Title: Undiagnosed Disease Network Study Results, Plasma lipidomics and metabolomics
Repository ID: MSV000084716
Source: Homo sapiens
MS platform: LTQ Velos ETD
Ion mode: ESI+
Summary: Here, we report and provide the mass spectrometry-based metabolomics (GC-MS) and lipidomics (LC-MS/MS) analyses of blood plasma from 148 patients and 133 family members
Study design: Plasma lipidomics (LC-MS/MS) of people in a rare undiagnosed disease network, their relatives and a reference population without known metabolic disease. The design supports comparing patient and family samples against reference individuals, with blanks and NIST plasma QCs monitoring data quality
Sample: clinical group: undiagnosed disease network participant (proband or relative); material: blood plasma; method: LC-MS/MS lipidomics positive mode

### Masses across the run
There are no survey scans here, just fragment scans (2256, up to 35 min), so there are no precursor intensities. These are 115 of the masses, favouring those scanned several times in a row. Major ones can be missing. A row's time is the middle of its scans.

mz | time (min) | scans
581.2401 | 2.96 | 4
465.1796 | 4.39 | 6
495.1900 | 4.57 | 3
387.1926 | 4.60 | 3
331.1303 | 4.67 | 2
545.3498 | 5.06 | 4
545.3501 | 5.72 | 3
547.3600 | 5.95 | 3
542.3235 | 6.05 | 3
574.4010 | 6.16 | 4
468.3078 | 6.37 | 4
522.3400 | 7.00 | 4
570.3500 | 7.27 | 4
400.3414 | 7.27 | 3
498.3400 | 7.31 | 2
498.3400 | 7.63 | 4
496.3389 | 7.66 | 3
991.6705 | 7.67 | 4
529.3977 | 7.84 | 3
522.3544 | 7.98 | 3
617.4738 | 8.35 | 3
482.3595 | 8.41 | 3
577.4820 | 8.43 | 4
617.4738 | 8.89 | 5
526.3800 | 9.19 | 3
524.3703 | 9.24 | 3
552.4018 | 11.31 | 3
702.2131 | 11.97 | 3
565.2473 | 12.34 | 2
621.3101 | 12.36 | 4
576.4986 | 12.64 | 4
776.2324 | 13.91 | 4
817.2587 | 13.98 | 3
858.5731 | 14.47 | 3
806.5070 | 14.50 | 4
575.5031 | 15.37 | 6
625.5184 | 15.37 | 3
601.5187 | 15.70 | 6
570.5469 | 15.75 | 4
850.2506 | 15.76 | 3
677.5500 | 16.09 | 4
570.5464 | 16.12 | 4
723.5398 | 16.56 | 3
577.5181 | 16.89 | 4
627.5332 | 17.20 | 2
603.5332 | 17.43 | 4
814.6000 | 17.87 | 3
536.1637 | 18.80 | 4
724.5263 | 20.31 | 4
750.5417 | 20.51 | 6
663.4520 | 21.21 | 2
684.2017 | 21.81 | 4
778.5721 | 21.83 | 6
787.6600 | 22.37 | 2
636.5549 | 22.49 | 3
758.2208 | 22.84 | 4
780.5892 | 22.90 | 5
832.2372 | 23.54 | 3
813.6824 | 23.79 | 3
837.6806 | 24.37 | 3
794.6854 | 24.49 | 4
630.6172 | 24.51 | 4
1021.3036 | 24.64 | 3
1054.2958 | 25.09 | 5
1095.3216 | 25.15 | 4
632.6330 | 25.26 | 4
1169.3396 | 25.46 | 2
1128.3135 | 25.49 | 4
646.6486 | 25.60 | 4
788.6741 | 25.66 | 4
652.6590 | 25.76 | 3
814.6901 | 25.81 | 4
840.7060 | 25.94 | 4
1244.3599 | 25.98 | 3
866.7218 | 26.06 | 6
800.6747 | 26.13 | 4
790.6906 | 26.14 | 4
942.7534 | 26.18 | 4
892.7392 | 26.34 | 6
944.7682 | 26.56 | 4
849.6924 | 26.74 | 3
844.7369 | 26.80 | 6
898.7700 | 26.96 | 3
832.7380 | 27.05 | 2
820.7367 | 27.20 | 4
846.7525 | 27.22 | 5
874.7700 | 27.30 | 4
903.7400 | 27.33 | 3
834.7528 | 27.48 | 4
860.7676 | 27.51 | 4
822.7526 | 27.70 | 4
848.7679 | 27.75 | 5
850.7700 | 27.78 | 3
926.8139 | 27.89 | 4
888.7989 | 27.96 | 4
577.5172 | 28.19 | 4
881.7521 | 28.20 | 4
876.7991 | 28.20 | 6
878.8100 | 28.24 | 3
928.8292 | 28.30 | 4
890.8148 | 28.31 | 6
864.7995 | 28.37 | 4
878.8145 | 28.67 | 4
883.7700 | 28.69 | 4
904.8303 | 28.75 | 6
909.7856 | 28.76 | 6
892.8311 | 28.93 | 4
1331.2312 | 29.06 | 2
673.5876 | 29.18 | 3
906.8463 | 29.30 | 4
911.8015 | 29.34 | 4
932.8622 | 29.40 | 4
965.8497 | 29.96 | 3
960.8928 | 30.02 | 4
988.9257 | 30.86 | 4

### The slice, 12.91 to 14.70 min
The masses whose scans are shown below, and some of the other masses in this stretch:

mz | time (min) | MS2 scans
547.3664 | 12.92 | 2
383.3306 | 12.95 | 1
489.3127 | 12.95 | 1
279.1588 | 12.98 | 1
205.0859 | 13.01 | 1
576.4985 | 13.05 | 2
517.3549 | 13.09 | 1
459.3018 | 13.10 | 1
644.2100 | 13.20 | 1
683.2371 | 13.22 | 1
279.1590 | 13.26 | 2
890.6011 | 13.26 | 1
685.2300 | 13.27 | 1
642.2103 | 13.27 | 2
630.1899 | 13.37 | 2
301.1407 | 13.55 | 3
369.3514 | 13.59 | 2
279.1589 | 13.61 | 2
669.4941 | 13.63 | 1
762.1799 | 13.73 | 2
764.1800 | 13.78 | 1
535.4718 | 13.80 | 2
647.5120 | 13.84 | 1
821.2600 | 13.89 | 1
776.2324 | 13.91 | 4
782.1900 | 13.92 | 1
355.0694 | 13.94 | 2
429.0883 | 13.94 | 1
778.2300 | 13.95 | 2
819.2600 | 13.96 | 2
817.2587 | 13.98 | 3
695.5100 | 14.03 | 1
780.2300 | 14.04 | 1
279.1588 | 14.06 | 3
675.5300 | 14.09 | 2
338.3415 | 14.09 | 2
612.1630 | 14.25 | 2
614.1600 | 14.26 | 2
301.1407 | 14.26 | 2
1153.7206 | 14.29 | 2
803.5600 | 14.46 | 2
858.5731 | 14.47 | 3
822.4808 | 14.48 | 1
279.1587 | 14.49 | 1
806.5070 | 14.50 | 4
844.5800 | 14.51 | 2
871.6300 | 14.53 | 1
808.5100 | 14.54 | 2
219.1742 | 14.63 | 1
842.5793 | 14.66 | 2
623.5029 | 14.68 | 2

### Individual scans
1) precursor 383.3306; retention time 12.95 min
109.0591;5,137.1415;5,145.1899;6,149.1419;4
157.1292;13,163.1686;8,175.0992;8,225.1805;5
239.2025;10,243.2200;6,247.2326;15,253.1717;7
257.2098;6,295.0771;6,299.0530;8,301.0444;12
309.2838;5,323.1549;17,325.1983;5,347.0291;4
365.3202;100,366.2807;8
Ion formula probably C27H43O+.
Peak formulas, by exact mass: 365.3202 C27H41+ (H2O lost)
Chance of each structure for C27H42O [M+H]+: 7-dehydrodesmosterol, CC(C)=CCCC(C)C1CCC2C3=CC=C4CC(O)CCC4(C)C3CCC21C 0.35; CC(C)CCCC(C)C1CCC2C3=CC=C4CC(O)CCC4(C)C3=CCC21C 0.04; none of these 0.61

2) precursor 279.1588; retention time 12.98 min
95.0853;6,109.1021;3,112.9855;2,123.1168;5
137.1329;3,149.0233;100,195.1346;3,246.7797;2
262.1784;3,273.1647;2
Tentatively Dibutyl phthalate, CCCCOC(=O)c1ccccc1C(=O)OCCCC or a related isomer (C16H22O4, [M+H]+). Class: Benzene and substituted derivatives.
Peak formulas, by exact mass: 95.0853 C7H11+; 123.1168 C9H15+; 149.0233 C8H5O3+

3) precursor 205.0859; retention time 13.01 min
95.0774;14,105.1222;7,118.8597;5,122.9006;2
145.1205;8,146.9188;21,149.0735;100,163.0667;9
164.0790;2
Ion formula probably C12H13O3+. A better scan would help confirm this. Some main peaks are unassigned, so the spectrum may be mixed.

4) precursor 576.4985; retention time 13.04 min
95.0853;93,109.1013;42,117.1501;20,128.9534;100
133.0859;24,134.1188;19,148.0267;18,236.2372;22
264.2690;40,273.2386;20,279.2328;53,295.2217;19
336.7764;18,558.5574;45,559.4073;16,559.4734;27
Ion formula probably C36H66NO4+.

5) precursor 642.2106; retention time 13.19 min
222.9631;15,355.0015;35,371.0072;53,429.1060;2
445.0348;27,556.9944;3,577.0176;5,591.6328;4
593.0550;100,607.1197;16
Reads as siloxane background ion. A better scan would help confirm this.

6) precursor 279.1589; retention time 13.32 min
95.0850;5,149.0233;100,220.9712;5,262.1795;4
Likely formula C16H22O4 ([M+H]+, ion C16H23O4+).
Peak formulas, by exact mass: 95.0850 C7H11+; 149.0233 C8H5O3+

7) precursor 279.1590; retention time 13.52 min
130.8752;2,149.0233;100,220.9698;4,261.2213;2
Likely formula C16H22O4 ([M+H]+, ion C16H23O4+). Class: Benzene and substituted derivatives. A better scan would help confirm this.
Peak formulas, by exact mass: 149.0233 C8H5O3+
Chance of each structure for C16H22O4 [M+H]+: Dibutyl phthalate, CCCCOC(=O)c1ccccc1C(=O)OCCCC 0.27; Diisobutyl phthalate, CC(C)COC(=O)c1ccccc1C(=O)OCC(C)C 0.06; Octyl hydrogen phthalate, CCCCCCCCOC(=O)c1ccccc1C(=O)O 0.06; none of these 0.61

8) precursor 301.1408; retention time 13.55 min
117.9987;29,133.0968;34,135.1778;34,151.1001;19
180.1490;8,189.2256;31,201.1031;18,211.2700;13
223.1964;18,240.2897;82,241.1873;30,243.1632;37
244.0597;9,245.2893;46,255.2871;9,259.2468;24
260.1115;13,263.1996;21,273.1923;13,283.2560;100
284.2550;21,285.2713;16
Ion formula probably C16H22NaO4+. A better scan would help confirm this. Some main peaks are unassigned, so the spectrum may be mixed.

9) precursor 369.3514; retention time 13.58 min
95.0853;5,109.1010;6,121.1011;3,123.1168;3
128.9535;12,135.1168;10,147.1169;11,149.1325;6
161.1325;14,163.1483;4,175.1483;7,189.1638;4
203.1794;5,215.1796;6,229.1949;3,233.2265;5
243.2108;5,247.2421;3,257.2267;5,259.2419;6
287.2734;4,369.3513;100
[M+H-H2O]+ of C27H46O; best candidate, uncertain: Cholesterol, CC(C)CCCC(C)C1CCC2C3CC=C4CC(O)CCC4(C)C3CCC12C.
Peak formulas, by exact mass: 95.0853 C7H11+; 109.1010 C8H13+; 121.1011 C9H13+; 123.1168 C9H15+; 135.1168 C10H15+; 147.1169 C11H15+; 149.1325 C11H17+; 161.1325 C12H17+; 163.1483 C12H19+; 175.1483 C13H19+; 189.1638 C14H21+; 203.1794 C15H23+; 215.1796 C16H23+; 229.1949 C17H25+; 233.2265 C17H29+; 243.2108 C18H27+; 247.2421 C18H31+; 257.2267 C19H29+; 259.2419 C19H31+; 287.2734 C21H35+ (C6H10 lost); 369.3513 C27H45+ precursor
Chance of each structure for C27H46O [M+H-H2O]+: Cholesterol, CC(C)CCCC(C)C1CCC2C3CC=C4CC(O)CCC4(C)C3CCC12C 0.61; none of these 0.39

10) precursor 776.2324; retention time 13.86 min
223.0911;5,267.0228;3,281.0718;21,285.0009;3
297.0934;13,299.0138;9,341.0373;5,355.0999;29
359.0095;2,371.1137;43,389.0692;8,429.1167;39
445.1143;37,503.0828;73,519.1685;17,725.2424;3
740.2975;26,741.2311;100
Reads as siloxane background ion. A better scan would help confirm this.

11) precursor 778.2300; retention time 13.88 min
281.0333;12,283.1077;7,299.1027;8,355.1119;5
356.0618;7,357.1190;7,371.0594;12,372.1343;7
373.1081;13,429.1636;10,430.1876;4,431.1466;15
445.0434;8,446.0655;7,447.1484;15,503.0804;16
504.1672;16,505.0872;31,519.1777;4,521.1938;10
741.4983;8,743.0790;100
Reads as siloxane background ion. A better scan would help confirm this.

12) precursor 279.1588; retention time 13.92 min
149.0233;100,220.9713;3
Likely formula C16H22O4 ([M+H]+, ion C16H23O4+). Class: Benzene and substituted derivatives.
Peak formulas, by exact mass: 149.0233 C8H5O3+
Chance of each structure for C16H22O4 [M+H]+: Dibutyl phthalate, CCCCOC(=O)c1ccccc1C(=O)OCCCC 0.29; Diisobutyl phthalate, CC(C)COC(=O)c1ccccc1C(=O)OCC(C)C 0.09; Octyl hydrogen phthalate, CCCCCCCCOC(=O)c1ccccc1C(=O)O 0.06; none of these 0.56

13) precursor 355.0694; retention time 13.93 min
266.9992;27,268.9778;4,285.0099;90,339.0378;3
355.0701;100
Reads as siloxane background ion.

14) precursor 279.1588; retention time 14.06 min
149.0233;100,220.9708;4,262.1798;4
Likely formula C16H22O4 ([M+H]+, ion C16H23O4+). Class: Benzene and substituted derivatives.
Peak formulas, by exact mass: 149.0233 C8H5O3+
Chance of each structure for C16H22O4 [M+H]+: Dibutyl phthalate, CCCCOC(=O)c1ccccc1C(=O)OCCCC 0.32; Diisobutyl phthalate, CC(C)COC(=O)c1ccccc1C(=O)OCC(C)C 0.09; Octyl hydrogen phthalate, CCCCCCCCOC(=O)c1ccccc1C(=O)O 0.06; none of these 0.53

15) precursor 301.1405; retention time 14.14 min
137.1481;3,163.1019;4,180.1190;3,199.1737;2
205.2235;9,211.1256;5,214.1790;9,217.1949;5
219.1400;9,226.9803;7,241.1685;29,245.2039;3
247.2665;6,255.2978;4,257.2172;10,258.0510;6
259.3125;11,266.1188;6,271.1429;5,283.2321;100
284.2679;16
The ion is C16H22NaO4+. Another ion of the same compound would help confirm this. Some main peaks are unassigned, so the spectrum may be mixed.

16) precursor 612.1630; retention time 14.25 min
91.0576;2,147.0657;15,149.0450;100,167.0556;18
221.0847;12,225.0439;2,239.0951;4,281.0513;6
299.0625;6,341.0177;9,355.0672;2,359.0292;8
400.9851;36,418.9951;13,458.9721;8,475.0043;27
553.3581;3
Reads as siloxane background ion.

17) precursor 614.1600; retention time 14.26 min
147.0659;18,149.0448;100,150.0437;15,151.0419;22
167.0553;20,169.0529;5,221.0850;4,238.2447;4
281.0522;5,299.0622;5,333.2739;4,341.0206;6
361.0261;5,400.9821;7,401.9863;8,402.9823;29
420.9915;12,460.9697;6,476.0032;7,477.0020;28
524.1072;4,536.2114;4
Reads as siloxane background ion.

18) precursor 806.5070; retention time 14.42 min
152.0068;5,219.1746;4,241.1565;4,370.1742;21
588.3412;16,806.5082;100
Tentatively CC(C)Cc1cc(Cn2c(=O)n(Cc3cc(CC(C)C)c(O)c(C(C)(C)C)c3)c(=O)n(Cc3cc(CC(C)C)c(O)c(C(C)(C)C)c3)c2=O)cc(C(C)(C)C)c1O or a related isomer (C48H69N3O6, [M+Na]+). Class: Benzene and substituted derivatives.
Peak formulas, by exact mass: 152.0068 C3H3N3NaO3+; 219.1746 C15H23O+; 241.1565 C15H22NaO+; 370.1742 C18H25N3NaO4+; 806.5082 C48H69N3NaO6+ precursor

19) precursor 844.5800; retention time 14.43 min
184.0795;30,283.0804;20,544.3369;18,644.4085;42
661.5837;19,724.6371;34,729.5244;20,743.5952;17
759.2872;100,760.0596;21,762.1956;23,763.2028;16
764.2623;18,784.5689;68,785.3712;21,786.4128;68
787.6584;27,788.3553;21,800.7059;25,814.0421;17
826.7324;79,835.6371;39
Ion formula probably C49H83NO8P+. A better scan would help confirm this. Some main peaks are unassigned, so the spectrum may be mixed.

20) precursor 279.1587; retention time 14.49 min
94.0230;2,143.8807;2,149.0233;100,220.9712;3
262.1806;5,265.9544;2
Likely formula C16H22O4 ([M+H]+, ion C16H23O4+). Class: Benzene and substituted derivatives.
Peak formulas, by exact mass: 149.0233 C8H5O3+

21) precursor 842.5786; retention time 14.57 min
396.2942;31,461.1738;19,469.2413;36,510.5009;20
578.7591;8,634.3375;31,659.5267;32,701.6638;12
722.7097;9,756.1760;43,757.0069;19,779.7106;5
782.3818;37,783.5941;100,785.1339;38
Ion formula probably C50H76N5O6+. Another ion of the same compound would help confirm this.

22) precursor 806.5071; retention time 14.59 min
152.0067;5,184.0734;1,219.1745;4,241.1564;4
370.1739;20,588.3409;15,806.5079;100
Tentatively CC(C)Cc1cc(Cn2c(=O)n(Cc3cc(CC(C)C)c(O)c(C(C)(C)C)c3)c(=O)n(Cc3cc(CC(C)C)c(O)c(C(C)(C)C)c3)c2=O)cc(C(C)(C)C)c1O or a related isomer (C48H69N3O6, [M+Na]+). Class: Benzene and substituted derivatives.
Peak formulas, by exact mass: 152.0067 C3H3N3NaO3+; 219.1745 C15H23O+; 241.1564 C15H22NaO+; 370.1739 C18H25N3NaO4+; 806.5079 C48H69N3NaO6+ precursor

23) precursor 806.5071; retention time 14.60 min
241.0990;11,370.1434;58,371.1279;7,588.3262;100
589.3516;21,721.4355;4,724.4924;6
Ion formula probably C48H69N3NaO6+. A better scan would help confirm this.

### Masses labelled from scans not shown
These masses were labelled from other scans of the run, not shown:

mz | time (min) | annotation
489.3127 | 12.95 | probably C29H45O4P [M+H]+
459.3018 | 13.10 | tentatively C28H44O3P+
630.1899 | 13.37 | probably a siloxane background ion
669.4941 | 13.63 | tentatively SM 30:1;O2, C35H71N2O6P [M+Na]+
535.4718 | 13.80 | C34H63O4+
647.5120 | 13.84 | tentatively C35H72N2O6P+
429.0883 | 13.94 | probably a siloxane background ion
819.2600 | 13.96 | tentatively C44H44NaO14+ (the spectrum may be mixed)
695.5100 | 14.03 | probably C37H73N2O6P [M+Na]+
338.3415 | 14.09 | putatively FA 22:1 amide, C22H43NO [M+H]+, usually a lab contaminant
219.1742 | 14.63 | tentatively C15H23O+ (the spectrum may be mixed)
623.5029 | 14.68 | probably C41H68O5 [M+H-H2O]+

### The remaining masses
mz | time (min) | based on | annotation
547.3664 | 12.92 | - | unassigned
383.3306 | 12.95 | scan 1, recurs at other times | tentatively C27H43O+ (perhaps background, or a peak's tail)
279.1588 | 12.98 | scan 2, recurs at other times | tentatively Dibutyl phthalate or an isomer, C16H22O4 [M+H]+, usually a lab contaminant (perhaps background, or a peak's tail)
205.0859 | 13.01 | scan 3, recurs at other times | tentatively C12H13O3+ (the spectrum may be mixed) (perhaps background, or a peak's tail)
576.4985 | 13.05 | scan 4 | tentatively C36H66NO4+
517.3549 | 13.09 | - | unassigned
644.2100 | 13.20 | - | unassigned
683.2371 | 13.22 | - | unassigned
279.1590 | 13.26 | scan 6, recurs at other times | probably C16H22O4 [M+H]+ (perhaps background, or a peak's tail)
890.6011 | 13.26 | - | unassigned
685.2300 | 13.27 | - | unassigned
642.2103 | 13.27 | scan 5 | probably a siloxane background ion
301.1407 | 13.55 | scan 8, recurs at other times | tentatively C16H22NaO4+ (the spectrum may be mixed) (perhaps background, or a peak's tail)
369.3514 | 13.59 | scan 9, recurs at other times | tentatively Cholesterol, C27H46O [M+H-H2O]+ (perhaps background, or a peak's tail)
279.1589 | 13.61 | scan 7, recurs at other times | probably C16H22O4 [M+H]+ (perhaps background, or a peak's tail)
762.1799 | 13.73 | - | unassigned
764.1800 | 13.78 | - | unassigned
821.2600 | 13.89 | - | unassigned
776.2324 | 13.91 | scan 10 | probably a siloxane background ion
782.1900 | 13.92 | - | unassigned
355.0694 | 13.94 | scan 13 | probably a siloxane background ion
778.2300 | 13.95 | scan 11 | probably a siloxane background ion
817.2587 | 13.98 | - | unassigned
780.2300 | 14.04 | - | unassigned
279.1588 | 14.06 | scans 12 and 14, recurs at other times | probably C16H22O4 [M+H]+ (perhaps background, or a peak's tail)
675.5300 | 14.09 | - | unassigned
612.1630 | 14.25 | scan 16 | probably a siloxane background ion
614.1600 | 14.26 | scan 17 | probably a siloxane background ion
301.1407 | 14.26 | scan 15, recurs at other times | probably C16H22NaO4+ (the spectrum may be mixed) (perhaps background, or a peak's tail)
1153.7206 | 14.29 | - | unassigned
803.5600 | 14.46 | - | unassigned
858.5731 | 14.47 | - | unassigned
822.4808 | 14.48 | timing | probably [M+K]+ of the molecule that gives 806.5070 (C48H69N3O6), usually a lab contaminant
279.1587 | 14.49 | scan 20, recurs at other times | probably C16H22O4 [M+H]+ (perhaps background, or a peak's tail)
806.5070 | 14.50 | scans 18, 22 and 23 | tentatively CC(C)Cc1cc(Cn2c(=O)n(Cc3cc(CC(C)C)c(O)c(C(C)(C)C)c3)c(=O)n(Cc3cc(CC(C)C)c(O)c(C(C)(C)C)c3)c2=O)cc(C(C)(C)C)c1O or an isomer, C48H69N3O6 [M+Na]+, usually a lab contaminant
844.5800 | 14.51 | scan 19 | tentatively C49H83NO8P+ (the spectrum may be mixed)
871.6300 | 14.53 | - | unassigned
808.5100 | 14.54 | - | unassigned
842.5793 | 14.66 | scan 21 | tentatively C50H76N5O6+

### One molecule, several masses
- At 14.50 min, 2 masses probably come from one molecule, tentatively CC(C)Cc1cc(Cn2c(=O)n(Cc3cc(CC(C)C)c(O)c(C(C)(C)C)c3)c(=O)n(Cc3cc(CC(C)C)c(O)c(C(C)(C)C)c3)c2=O)cc(C(C)(C)C)c1O or an isomer (C48H69N3O6), usually a lab contaminant: 806.5070 [M+Na]+ and 822.4808 [M+K]+.